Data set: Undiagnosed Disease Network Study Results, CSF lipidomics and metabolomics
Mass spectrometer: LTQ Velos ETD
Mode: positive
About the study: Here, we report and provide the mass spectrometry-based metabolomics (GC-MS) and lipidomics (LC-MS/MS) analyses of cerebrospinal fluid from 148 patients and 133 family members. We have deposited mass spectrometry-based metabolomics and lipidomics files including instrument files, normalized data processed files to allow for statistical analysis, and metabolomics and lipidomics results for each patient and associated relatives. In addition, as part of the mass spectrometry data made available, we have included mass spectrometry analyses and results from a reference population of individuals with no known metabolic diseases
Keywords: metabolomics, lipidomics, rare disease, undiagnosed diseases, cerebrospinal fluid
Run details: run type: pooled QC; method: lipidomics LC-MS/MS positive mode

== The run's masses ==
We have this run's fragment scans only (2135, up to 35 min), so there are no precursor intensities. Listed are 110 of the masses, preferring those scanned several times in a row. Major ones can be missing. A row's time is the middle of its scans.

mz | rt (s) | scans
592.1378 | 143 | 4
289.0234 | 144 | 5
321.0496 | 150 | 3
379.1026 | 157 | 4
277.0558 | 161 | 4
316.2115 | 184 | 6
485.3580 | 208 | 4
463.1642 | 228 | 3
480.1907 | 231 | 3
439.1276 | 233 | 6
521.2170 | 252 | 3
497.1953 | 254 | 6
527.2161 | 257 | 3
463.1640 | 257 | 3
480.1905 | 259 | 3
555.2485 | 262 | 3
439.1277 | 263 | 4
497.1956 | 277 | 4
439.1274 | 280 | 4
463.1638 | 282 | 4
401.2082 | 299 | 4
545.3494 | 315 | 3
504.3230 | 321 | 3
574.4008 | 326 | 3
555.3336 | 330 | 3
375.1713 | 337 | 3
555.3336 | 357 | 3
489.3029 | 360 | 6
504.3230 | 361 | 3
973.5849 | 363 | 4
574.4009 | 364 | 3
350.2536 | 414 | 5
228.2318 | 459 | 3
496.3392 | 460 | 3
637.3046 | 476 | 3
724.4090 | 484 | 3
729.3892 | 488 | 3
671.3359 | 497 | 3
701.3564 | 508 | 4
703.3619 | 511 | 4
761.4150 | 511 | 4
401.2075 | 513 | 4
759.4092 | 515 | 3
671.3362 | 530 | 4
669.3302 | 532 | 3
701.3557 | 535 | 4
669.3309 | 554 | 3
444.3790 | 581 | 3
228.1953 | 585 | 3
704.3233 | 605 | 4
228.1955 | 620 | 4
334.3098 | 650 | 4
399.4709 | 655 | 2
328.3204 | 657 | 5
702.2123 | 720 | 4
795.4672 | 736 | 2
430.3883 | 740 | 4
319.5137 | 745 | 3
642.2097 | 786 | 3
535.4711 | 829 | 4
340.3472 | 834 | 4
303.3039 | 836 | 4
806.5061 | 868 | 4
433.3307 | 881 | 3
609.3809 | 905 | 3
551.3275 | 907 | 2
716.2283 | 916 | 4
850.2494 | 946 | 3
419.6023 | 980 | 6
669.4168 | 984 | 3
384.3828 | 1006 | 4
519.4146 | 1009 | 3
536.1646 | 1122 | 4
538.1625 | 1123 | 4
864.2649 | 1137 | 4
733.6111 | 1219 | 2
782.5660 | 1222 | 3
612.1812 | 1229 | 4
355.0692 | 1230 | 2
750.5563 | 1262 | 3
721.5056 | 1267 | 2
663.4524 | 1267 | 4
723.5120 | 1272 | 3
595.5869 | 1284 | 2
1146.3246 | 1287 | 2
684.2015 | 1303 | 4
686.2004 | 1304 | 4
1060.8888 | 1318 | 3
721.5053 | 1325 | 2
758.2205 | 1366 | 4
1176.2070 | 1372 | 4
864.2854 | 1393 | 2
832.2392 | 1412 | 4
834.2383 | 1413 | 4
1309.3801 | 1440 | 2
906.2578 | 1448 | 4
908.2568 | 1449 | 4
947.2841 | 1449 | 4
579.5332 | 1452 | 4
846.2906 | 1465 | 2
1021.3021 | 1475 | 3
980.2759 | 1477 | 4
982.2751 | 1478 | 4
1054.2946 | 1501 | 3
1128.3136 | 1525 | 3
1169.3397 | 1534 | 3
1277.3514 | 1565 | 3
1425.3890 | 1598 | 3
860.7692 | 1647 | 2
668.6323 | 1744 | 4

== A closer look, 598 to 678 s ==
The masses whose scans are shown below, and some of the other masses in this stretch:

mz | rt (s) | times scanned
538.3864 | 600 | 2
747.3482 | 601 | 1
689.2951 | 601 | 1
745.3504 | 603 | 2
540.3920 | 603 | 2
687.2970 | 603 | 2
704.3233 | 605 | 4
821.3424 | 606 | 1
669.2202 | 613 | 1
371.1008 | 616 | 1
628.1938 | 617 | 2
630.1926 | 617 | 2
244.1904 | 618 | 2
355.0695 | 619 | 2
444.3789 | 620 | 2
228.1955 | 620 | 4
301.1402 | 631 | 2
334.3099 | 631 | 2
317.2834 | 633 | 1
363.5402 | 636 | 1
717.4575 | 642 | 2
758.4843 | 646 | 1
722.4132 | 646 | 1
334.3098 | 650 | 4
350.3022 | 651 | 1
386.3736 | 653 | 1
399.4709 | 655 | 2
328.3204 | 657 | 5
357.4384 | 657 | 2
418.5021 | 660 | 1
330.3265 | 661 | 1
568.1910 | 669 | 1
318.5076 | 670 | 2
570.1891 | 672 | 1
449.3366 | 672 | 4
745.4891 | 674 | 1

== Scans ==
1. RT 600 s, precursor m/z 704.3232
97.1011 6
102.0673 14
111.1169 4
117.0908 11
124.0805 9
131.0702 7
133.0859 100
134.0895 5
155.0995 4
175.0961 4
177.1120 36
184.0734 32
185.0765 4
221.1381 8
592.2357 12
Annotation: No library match. No formula scored well. Small ions: 133.0859 C6H13O3+, 131.0702 C6H11O3+, 117.0908 C6H13O2+, 97.1011 C7H13+. Commonly read as 133.0859 (polyethylene glycol unit), though other structures fit.

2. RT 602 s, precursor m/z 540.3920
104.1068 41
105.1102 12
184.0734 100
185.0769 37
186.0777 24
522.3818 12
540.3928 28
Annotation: Likely formula C27H56NO7P ([M+H]+, ion C27H57NO7P+). The selected precursor is its M+2 isotope peak.

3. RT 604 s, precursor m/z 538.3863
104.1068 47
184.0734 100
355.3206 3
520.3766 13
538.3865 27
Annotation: Fragments are those of a lysophosphatidylcholine. Mass fits LPC 19:0, C27H56NO7P, as [M+H]+.
Peak assignments: 538.3865: C27H57NO7P+ (precursor); 520.3766: C27H55NO6P+ loss of H2O; 184.0734: C5H15NO4P+; 104.1068: C5H14NO+

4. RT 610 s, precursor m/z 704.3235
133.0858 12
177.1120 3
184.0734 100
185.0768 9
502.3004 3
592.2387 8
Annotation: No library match. No formula scored well. Small ions: 133.0858 C6H13O3+.

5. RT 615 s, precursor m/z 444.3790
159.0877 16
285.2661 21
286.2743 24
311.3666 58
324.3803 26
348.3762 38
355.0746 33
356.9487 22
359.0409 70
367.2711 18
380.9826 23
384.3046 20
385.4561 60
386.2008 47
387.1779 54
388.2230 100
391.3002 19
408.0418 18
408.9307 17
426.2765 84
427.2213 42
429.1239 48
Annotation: Likely siloxane background ion. A better scan would help confirm this.

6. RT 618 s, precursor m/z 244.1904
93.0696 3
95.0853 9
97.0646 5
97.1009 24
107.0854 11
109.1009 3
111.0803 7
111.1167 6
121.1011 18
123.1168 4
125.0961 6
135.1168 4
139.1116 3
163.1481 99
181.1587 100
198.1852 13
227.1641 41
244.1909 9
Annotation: Ion formula C13H26NO3+; adduct and structure open.
Peak assignments: 244.1909: C13H26NO3+ (precursor); 227.1641: C13H23O3+ loss of NH3; 198.1852: C12H24NO+ loss of CH2O2; 181.1587: C12H21O+ loss of CH5NO2; 163.1481: C12H19+; 125.0961: C8H13O+; 123.1168: C9H15+; 121.1011: C9H13+; 111.1167: C8H15+; 111.0803: C7H11O+; 107.0854: C8H11+; 97.1009: C7H13+; 97.0646: C6H9O+; 95.0853: C7H11+

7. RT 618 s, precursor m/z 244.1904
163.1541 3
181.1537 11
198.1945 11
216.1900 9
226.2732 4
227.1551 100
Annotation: Ion formula C13H26NO3+; adduct and structure open. A better scan would help confirm this. Much of the strong signal is not assigned to this ion.

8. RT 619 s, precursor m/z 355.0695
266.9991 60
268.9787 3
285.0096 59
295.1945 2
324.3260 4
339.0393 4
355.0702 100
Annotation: Likely siloxane background ion.

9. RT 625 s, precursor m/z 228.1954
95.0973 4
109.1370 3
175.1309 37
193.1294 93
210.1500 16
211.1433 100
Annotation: Tentative composition C13H26NO2+. A better scan would help confirm this. Much of the strong signal is not assigned to this ion.

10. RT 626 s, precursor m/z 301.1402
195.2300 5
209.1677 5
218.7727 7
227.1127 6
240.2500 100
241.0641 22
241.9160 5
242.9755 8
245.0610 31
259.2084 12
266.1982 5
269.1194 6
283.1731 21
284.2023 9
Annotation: Ion formula C16H22NaO4+; adduct and structure open. Another ion of the same compound would help confirm this.

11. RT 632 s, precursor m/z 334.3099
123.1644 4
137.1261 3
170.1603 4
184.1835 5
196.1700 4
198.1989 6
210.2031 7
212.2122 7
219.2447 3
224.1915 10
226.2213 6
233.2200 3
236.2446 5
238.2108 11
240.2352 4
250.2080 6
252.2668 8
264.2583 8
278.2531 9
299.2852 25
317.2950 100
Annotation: Tentative composition C22H40NO+. A better scan would help confirm this. Much of the strong signal is not assigned to this ion.

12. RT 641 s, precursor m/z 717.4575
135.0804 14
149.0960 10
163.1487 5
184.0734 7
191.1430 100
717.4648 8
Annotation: [M+NH4]+ of C42H57N3O6, probably Antioxidant TH-1790, Cc1cc(C(C)(C)C)c(O)c(C)c1Cn1c(=O)n(Cc2c(C)cc(C(C)(C)C)c(O)c2C)c(=O)n(Cc2c(C)cc(C(C)(C)C)c(O)c2C)c1=O.
Peak assignments: 717.4648: C42H61N4O6+ (precursor); 191.1430: C13H19O+; 163.1487: C12H19+; 149.0960: C10H13O+; 135.0804: C9H11O+
Structure candidates for C42H57N3O6 [M+NH4]+, most likely first: Antioxidant TH-1790, Cc1cc(C(C)(C)C)c(O)c(C)c1Cn1c(=O)n(Cc2c(C)cc(C(C)(C)C)c(O)c2C)c(=O)n(Cc2c(C)cc(C(C)(C)C)c(O)c2C)c1=O (0.82); not listed (0.18)

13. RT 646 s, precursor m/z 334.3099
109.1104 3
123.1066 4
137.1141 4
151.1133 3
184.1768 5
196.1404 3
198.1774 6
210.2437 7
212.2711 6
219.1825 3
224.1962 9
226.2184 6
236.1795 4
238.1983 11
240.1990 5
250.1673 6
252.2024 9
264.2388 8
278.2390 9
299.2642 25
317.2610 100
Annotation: Ion formula C22H40NO+; adduct and structure open. A better scan would help confirm this. Much of the strong signal is not assigned to this ion.

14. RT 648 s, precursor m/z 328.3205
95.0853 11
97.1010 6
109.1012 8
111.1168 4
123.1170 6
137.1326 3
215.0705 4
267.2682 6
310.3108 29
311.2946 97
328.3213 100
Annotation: [M+H]+ of C20H41NO2; probably NAE 18:0, CCCCCCCCCCCCCCCCCC(=O)NCCO or a near isomer. Likely class: Organonitrogen compounds.
Peak assignments: 328.3213: C20H42NO2+ (precursor); 311.2946: C20H39O2+ loss of NH3; 310.3108: C20H40NO+ loss of H2O; 267.2682: C18H35O+ loss of C2H7NO; 123.1170: C9H15+; 111.1168: C8H15+; 109.1012: C8H13+; 97.1010: C7H13+; 95.0853: C7H11+

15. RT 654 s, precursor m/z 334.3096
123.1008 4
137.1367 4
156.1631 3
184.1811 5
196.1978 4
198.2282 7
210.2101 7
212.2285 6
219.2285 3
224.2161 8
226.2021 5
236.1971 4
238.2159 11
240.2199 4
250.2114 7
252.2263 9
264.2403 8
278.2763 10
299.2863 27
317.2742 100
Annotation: Tentative composition C22H40NO+.

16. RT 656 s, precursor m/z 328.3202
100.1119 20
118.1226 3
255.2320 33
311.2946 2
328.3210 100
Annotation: Likely formula C20H41NO2 ([M+H]+, ion C20H42NO2+).
Peak assignments: 328.3210: C20H42NO2+ (precursor); 311.2946: C20H39O2+ loss of NH3; 255.2320: C16H31O2+ loss of C4H11N; 118.1226: C6H16NO+; 100.1119: C6H14N+
Structure candidates for C20H41NO2 [M+H]+, most likely first: 2-(diethylamino)ethyl tetradecanoate, CCCCCCCCCCCCCC(=O)OCCN(CC)CC (0.48); not listed (0.52)

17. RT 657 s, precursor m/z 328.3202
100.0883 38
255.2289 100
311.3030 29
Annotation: Ion formula C20H42NO2+; adduct and structure open. A better scan would help confirm this. Much of the strong signal is not assigned to this ion.

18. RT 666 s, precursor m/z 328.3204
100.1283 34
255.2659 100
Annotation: Ion formula C20H42NO2+; adduct and structure open.

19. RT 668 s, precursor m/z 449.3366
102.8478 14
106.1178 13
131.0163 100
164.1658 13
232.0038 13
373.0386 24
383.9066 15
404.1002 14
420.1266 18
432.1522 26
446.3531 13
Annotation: Tentative composition C26H45N2O4+. A better scan would help confirm this.

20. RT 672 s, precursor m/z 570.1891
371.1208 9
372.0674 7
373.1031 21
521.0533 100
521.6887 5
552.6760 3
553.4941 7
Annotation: Tentative composition C28H32N3O8S+. A better scan would help confirm this. Much of the strong signal is not assigned to this ion.

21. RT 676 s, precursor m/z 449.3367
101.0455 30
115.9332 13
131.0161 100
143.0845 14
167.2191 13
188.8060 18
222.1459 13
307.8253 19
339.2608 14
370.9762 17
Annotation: Tentative composition C26H45N2O4+. A better scan would help confirm this. Much of the strong signal is not assigned to this ion.

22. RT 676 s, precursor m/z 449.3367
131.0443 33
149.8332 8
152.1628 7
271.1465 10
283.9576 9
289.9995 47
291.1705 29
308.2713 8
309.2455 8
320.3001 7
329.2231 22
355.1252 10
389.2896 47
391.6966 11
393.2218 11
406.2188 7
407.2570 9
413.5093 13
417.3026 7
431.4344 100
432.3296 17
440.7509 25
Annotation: Tentative composition C26H45N2O4+. A better scan would help confirm this. Much of the strong signal is not assigned to this ion.

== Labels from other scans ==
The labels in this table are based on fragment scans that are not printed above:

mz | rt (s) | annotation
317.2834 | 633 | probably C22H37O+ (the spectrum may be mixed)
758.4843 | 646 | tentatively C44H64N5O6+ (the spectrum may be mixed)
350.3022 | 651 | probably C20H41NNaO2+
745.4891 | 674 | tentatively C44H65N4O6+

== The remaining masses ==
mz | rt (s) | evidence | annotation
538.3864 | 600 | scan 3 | LPC 19:0, C27H56NO7P [M+H]+
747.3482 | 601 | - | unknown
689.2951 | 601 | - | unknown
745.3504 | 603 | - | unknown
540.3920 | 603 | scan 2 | perhaps an isotope peak of C27H57NO7P+
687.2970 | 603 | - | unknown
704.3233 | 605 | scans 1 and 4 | unknown
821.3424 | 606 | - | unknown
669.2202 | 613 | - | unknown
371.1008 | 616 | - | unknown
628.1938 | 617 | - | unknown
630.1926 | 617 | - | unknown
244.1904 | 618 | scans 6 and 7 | C13H26NO3+
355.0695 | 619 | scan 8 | probably a siloxane background ion
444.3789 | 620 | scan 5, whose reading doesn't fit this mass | unknown
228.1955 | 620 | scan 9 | tentatively C13H26NO2+ (the spectrum may be mixed)
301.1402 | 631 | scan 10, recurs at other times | probably C16H22NaO4+ (perhaps background, or a peak's tail)
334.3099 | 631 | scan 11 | tentatively C22H40NO+ (the spectrum may be mixed)
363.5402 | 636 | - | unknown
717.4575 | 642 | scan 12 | likely Antioxidant TH-1790, C42H57N3O6 [M+NH4]+, usually a lab contaminant
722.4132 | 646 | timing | probably [M+Na]+ of the molecule that gives 717.4575 (likely Antioxidant TH-1790), usually a lab contaminant
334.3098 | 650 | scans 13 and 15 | probably C22H40NO+ (the spectrum may be mixed)
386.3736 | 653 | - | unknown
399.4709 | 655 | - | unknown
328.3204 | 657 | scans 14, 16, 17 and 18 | likely NAE 18:0 or an isomer, C20H41NO2 [M+H]+
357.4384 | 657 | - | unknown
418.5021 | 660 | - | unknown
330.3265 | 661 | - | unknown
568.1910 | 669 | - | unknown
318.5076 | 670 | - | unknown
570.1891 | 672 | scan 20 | tentatively C28H32N3O8S+ (the spectrum may be mixed)
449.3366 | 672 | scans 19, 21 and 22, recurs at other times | tentatively C26H45N2O4+ (perhaps background, or a peak's tail)

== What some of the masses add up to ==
- At 642 s, 2 masses probably come from one molecule, likely Antioxidant TH-1790 (C42H57N3O6), usually a lab contaminant: 717.4575 [M+NH4]+ and 722.4132 [M+Na]+.